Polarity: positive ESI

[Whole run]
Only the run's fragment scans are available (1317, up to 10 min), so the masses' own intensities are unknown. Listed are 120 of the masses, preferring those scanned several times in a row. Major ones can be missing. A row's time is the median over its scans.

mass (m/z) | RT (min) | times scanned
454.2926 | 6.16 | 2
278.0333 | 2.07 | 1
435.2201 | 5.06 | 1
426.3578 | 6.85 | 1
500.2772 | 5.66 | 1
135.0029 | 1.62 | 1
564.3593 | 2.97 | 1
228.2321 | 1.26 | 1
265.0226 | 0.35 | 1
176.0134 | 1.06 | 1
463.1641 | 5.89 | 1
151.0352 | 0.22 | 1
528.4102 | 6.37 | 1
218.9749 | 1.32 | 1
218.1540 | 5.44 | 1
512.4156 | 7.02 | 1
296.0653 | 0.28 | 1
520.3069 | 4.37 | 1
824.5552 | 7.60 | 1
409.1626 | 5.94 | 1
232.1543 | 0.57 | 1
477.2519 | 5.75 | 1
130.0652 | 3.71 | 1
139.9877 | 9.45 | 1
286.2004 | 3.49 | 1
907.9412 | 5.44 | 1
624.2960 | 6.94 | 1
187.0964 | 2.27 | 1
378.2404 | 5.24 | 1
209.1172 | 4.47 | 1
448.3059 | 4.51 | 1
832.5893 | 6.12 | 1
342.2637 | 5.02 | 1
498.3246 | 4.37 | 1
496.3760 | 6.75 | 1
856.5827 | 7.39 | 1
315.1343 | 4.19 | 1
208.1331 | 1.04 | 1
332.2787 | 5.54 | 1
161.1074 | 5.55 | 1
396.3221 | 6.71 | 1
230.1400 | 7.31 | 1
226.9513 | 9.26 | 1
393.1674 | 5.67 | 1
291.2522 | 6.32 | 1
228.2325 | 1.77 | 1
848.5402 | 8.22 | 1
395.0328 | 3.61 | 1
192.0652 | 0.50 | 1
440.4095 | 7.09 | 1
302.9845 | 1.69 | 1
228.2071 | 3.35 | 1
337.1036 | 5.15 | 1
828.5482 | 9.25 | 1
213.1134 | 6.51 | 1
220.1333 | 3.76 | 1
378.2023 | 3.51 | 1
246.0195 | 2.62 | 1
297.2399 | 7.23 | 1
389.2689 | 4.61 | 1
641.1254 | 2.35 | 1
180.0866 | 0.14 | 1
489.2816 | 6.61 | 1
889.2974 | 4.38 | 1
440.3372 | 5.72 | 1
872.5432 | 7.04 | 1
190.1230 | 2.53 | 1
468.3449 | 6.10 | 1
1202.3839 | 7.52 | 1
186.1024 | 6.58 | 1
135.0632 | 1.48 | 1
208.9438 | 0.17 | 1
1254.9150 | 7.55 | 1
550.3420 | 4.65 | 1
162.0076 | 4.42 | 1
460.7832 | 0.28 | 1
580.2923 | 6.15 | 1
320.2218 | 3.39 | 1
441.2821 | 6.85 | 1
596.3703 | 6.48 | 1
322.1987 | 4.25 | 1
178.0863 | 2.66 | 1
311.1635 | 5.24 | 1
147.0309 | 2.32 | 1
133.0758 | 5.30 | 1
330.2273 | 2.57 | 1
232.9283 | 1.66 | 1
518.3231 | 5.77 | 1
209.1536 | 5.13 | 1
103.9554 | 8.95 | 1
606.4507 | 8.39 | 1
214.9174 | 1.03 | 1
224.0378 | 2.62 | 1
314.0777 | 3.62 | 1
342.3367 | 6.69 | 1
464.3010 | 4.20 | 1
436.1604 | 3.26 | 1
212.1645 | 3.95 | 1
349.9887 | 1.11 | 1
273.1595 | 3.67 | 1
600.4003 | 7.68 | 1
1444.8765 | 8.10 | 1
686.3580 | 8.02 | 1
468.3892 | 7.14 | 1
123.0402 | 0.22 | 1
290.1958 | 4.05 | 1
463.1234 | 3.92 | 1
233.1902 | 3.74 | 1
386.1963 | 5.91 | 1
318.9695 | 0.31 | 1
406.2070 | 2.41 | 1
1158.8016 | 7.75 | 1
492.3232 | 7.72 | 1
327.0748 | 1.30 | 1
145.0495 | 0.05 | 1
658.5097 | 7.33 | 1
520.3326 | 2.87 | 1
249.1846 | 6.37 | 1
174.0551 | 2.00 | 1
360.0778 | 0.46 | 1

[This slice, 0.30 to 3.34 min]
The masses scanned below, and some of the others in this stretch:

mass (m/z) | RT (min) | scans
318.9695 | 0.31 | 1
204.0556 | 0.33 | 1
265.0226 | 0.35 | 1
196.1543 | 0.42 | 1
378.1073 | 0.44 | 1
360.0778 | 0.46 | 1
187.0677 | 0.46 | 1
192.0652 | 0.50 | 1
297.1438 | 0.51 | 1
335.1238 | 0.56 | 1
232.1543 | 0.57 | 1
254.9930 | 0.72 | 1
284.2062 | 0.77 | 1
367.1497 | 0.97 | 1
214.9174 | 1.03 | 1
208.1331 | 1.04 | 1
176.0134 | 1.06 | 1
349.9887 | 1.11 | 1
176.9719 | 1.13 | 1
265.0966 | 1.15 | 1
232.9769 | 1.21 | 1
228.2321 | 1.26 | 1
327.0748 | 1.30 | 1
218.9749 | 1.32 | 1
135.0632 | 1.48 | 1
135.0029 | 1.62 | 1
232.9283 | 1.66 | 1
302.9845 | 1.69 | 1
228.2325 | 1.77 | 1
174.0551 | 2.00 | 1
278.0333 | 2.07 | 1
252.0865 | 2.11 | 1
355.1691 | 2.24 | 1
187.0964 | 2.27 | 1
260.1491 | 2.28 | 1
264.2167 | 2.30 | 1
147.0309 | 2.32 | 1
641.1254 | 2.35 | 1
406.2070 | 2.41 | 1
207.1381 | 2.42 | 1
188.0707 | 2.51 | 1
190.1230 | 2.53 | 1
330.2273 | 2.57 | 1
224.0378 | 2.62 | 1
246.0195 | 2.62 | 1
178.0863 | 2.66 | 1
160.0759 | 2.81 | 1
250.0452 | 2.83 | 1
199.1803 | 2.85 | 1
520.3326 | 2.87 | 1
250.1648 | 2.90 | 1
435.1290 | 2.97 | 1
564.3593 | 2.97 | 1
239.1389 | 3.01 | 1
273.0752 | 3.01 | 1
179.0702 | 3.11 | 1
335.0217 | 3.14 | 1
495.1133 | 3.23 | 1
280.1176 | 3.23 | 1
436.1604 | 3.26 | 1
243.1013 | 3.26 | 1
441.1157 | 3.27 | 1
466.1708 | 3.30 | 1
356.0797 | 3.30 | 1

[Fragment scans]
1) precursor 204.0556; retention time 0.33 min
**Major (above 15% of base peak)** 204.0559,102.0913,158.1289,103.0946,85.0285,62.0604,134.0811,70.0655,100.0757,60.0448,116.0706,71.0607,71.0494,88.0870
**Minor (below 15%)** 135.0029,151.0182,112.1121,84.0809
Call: Low-mass fragments fit 88.0870 C3H10N3+, 71.0607 C3H7N2+, 71.0494 C4H7O+, 70.0655 C4H8N+, 62.0604 C2H8NO+, 60.0448 C2H6NO+. No formula scored well. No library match.

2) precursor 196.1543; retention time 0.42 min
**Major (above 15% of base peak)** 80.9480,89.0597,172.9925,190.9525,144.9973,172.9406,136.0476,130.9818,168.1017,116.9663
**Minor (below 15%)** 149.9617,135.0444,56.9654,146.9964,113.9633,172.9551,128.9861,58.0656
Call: Composition C8H22NO4+; not identified further. A better scan would help confirm this. Much of the strong signal is not assigned to this ion.

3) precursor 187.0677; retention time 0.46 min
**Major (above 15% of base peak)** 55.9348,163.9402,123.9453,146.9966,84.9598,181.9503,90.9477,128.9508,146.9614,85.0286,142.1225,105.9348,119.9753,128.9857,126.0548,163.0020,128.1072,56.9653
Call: Low-mass fragments fit 126.0548 C6H8NO2+. No formula scored well. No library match.

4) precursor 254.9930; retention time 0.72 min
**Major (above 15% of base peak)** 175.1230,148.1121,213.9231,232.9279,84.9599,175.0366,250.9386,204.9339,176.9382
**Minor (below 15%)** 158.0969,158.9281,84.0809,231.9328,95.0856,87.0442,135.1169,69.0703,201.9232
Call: Precursor loses SO3 to 175.0366. No formula scored well. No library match.

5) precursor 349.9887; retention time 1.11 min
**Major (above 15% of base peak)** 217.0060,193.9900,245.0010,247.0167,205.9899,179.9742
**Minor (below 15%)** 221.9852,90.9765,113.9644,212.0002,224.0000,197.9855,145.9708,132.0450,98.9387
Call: Ranked ion formulas (unconfirmed): C9H14NNaO6PS2+ 0.09. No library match.

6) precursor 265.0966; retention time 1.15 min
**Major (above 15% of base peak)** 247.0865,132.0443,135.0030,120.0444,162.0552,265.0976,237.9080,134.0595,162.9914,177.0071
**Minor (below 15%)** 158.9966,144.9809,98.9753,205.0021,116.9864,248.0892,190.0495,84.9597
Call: Precursor loses H2O to 247.0865. Ranked ion formulas (unconfirmed): C16H13N2O2+ 0.91. Top candidate: [M+H]+ of C16H12N2O2. Under C16H13N2O2+: peaks explained: 247.0865 C16H11N2O+, 162.0552 C9H8NO2+, 134.0595 C8H8NO+, 132.0443 C8H6NO+, 120.0444 C7H6NO+. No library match.

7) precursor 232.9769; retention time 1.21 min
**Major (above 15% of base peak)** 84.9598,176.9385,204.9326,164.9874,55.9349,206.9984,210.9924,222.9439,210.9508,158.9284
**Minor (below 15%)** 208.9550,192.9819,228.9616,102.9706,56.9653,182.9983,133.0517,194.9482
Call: Likely inorganic or metal-containing ion. (p = 0.80)

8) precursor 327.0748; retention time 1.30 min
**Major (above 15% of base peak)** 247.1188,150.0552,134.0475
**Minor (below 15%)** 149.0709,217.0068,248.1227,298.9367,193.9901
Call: Best ion formula, uncertain: C12H15N4O5S+. (p = 0.68).
Assigned peaks:
  m/z 134.0475 C7H6N2O+•
  m/z 149.0709 C8H9N2O+
  m/z 150.0552 C8H8NO2+
  m/z 247.1188 C12H15N4O2+

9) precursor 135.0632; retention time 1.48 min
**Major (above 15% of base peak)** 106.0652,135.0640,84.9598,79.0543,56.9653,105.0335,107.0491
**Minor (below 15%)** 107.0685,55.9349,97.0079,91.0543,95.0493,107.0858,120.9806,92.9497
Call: No formula scored well. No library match.

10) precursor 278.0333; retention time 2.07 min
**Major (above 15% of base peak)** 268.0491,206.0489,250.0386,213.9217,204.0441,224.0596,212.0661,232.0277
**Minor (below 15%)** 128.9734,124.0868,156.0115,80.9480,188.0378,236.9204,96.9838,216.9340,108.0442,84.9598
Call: Precursor loses CO to 250.0386, CH2O2 to 232.0277. Low-mass fragments fit 108.0442 C6H6NO+. No formula scored well. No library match.

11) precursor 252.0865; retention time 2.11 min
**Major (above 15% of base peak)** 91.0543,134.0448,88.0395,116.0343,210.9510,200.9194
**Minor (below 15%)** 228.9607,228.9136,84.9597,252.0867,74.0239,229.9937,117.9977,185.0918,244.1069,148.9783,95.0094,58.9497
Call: [M+H]+ of C12H13NO5; best candidate, uncertain: Phenylacetylaspartic acid, O=C(O)CC(NC(=O)Cc1ccccc1)C(=O)O. (p = 0.57). Likely class: Carboxylic acids and derivatives.
Possible structures for C12H13NO5 [M+H]+ (probability):
  0.57 Phenylacetylaspartic acid, O=C(O)CC(NC(=O)Cc1ccccc1)C(=O)O
  0.43 something else
Assigned peaks:
  m/z 74.0239 C2H4NO2+
  m/z 88.0395 C3H6NO2+
  m/z 91.0543 C7H7+
  m/z 116.0343 C4H6NO3+
  m/z 134.0448 C4H8NO4+
  m/z 252.0867 C12H14NO5+ precursor

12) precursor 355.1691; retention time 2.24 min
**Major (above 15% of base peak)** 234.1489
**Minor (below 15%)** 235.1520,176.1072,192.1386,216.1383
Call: Ranked ion formulas (unconfirmed): C17H27N2O4S+ 0.14. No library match.

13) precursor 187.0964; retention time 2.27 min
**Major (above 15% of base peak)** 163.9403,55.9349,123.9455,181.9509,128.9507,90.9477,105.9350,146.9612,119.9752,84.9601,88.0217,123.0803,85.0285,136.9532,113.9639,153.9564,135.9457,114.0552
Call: Likely inorganic or metal-containing ion. (p = 0.80)

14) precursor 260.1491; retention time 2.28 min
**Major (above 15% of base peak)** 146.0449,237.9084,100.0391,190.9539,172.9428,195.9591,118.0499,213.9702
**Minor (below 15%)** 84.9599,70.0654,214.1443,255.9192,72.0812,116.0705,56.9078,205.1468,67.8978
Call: C12H22NO5+; most likely C12H21NO5 as [M+H]+. No structure assigned. Much of the strong signal is not assigned to this ion.

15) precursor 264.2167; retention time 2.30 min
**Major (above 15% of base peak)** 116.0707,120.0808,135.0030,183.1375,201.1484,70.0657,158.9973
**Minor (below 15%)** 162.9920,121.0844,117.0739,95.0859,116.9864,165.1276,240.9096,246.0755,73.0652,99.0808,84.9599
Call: Low-mass fragments fit 73.0652 C4H9O+. No formula scored well. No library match.

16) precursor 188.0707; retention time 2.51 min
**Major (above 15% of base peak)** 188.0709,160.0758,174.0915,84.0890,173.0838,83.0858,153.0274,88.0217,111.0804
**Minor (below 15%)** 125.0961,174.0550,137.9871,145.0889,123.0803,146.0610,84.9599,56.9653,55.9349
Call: Best ion formula, uncertain: C11H10NO2+. Much of the strong signal is not assigned to this ion.

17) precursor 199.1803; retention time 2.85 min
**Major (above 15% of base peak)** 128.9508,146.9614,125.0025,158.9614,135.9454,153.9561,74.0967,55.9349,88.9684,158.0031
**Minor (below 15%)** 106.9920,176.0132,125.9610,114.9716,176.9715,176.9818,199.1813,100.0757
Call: Best ion formula, uncertain: C11H23N2O+. A better scan would help confirm this. Much of the strong signal is not assigned to this ion.

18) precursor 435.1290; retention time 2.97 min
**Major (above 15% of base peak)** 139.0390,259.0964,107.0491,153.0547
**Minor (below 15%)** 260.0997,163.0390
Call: C21H23O10+; most likely C21H22O10 as [M+H]+. No structure assigned. (p = 0.91).
Assigned peaks:
  m/z 107.0491 C7H7O+
  m/z 139.0390 C7H7O3+
  m/z 153.0547 C8H9O3+
  m/z 163.0390 C9H7O3+
  m/z 259.0964 C15H15O4+

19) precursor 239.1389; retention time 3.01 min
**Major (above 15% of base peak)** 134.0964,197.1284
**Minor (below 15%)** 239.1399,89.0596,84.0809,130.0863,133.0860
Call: Best ion formula, uncertain: C12H19N2O3+. (p = 0.72). Likely class: Carboxylic acids and derivatives.
Possible structures for C12H18N2O3 [M+H]+ (probability):
  0.17 CC(=O)NC(CCCCn1cccc1)C(=O)O (in silico)
  0.83 something else
Assigned peaks:
  m/z 84.0809 C5H10N+
  m/z 130.0863 C6H12NO2+
  m/z 134.0964 C9H12N+
  m/z 197.1284 C10H17N2O2+
  m/z 239.1399 C12H19N2O3+ precursor

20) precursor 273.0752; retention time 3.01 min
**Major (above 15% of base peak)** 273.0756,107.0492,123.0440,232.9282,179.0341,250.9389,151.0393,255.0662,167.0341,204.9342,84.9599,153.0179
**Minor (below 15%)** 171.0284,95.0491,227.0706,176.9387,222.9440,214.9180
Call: C15H13O5+; most likely C15H12O5 as [M+H]+. No structure assigned. (p = 0.95). Likely class: Isoflavonoids.
Possible structures for C15H12O5 [M+H]+ (probability):
  0.59 BIDD:ER0071, O=C1c2c(O)cc(O)cc2OCC1c1ccc(O)cc1
  0.04 6-Hydroxydihydrodaidzein, O=C1c2cc(O)c(O)cc2OCC1c1ccc(O)cc1
  0.37 something else
Assigned peaks:
  m/z 95.0491 C6H7O+
  m/z 107.0492 C7H7O+
  m/z 123.0440 C7H7O2+
  m/z 151.0393 C8H7O3+
  m/z 153.0179 C7H5O4+
  m/z 167.0341 C8H7O4+
  m/z 171.0284 C7H7O5+
  m/z 179.0341 C9H7O4+
  m/z 227.0706 C14H11O3+
  m/z 255.0662 C15H11O4+
  m/z 273.0756 C15H13O5+ precursor

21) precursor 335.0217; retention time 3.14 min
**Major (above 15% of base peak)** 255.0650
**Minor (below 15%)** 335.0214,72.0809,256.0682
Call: C15H11O7S+; most likely C15H10O7S as [M+H]+. No structure assigned. (p = 0.81).
Assigned peaks:
  m/z 255.0650 C15H11O4+
  m/z 335.0214 C15H11O7S+ precursor

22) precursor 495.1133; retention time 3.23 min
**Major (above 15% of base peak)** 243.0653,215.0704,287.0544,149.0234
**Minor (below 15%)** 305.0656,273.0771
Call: C22H23O13+; most likely C22H22O13 as [M+H]+. No structure assigned. (p = 0.89).
Assigned peaks:
  m/z 149.0234 C8H5O3+
  m/z 215.0704 C13H11O3+
  m/z 243.0653 C14H11O4+
  m/z 287.0544 C15H11O6+
  m/z 305.0656 C15H13O7+

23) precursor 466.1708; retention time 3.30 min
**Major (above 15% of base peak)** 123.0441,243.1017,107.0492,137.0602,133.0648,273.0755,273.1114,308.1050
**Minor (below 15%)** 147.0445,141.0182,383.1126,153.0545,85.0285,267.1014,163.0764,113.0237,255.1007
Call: C22H28NO10+; most likely C22H24O10 as [M+NH4]+. No structure assigned. (p = 0.78).
Assigned peaks:
  m/z 85.0285 C4H5O2+
  m/z 107.0492 C7H7O+
  m/z 113.0237 C5H5O3+
  m/z 123.0441 C7H7O2+
  m/z 133.0648 C9H9O+
  m/z 137.0602 C8H9O2+
  m/z 141.0182 C6H5O4+
  m/z 147.0445 C9H7O2+
  m/z 153.0545 C8H9O3+
  m/z 243.1017 C15H15O3+
  m/z 255.1007 C16H15O3+
  m/z 267.1014 C17H15O3+
  m/z 273.0755 C15H13O5+
  m/z 273.1114 C16H17O4+
  m/z 308.1050 C19H16O4+•
  m/z 383.1126 C21H19O7+

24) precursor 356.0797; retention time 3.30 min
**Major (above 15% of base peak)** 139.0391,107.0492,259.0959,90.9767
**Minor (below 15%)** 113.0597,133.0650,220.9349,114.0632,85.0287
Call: Ranked ion formulas (unconfirmed): C15H18NO7S+ 0.62; C18H15ClN3O3+ 0.21. Under C15H18NO7S+: peaks explained: 259.0959 C15H15O4+, 139.0391 C7H7O3+, 133.0650 C9H9O+, 113.0597 C6H9O2+, 107.0492 C7H7O+, 85.0287 C4H5O2+. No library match.

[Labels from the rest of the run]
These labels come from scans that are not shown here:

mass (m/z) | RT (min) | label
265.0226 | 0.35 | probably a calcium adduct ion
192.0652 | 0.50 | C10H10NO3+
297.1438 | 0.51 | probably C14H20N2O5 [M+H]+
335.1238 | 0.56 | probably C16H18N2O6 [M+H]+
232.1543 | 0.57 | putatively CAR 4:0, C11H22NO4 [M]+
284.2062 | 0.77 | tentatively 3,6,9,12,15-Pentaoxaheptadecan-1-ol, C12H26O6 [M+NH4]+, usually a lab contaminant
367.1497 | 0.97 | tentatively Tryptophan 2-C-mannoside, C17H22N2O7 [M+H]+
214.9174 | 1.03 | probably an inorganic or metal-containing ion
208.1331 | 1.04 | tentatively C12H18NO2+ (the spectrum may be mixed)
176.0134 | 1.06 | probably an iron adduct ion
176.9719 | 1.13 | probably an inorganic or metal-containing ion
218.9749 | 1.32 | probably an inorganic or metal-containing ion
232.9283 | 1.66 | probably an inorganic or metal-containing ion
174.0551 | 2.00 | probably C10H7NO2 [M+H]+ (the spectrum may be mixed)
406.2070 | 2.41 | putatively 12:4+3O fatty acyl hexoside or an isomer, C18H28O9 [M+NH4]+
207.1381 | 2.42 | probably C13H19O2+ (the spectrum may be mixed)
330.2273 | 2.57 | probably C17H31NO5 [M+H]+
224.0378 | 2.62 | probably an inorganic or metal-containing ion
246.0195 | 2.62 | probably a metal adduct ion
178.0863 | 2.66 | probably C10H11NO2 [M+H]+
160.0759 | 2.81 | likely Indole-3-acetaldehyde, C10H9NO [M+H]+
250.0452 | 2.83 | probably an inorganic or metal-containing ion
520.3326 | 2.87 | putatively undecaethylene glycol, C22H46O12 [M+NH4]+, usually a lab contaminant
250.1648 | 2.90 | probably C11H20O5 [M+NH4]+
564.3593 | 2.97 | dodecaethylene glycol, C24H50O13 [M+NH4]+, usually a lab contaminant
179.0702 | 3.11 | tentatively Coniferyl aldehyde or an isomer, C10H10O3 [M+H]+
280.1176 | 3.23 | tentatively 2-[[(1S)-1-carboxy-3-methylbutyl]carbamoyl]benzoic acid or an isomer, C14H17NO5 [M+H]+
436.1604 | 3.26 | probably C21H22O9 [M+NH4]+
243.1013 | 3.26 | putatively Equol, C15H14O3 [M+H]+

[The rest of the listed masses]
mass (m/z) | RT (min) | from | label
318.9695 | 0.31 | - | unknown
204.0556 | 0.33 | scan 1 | unknown
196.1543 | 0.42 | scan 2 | probably C8H22NO4+ (the spectrum may be mixed)
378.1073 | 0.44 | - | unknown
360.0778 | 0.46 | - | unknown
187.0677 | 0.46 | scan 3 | unknown
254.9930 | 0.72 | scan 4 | unknown
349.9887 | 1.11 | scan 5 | unknown
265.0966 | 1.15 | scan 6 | unknown
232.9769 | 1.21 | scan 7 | probably an inorganic or metal-containing ion
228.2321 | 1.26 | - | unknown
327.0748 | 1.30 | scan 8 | tentatively C12H15N4O5S+
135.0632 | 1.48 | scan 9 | unknown
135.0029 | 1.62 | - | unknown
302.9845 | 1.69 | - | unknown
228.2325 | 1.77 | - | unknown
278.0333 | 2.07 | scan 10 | unknown
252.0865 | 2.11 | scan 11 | tentatively Phenylacetylaspartic acid, C12H13NO5 [M+H]+
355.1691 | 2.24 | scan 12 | unknown
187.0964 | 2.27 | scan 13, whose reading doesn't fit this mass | unknown
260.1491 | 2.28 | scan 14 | probably C12H21NO5 [M+H]+ (the spectrum may be mixed)
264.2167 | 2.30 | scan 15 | unknown
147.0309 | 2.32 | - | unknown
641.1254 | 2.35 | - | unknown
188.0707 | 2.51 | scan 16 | tentatively C11H10NO2+ (the spectrum may be mixed)
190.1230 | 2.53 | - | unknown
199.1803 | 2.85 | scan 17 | tentatively C11H23N2O+ (the spectrum may be mixed)
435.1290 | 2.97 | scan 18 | probably C21H22O10 [M+H]+
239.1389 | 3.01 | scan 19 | tentatively C12H19N2O3+
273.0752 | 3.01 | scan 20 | probably C15H12O5 [M+H]+
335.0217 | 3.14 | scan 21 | probably C15H10O7S [M+H]+
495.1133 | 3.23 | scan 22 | probably C22H22O13 [M+H]+
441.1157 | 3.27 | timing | probably [M+Na]+ of the molecule that gives 436.1604 (C21H22O9)
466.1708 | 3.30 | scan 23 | probably C22H24O10 [M+NH4]+
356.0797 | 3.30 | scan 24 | unknown

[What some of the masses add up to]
- At 3.26 min, 2 masses probably come from one molecule, C21H22O9: 436.1604 [M+NH4]+ and 441.1157 [M+Na]+.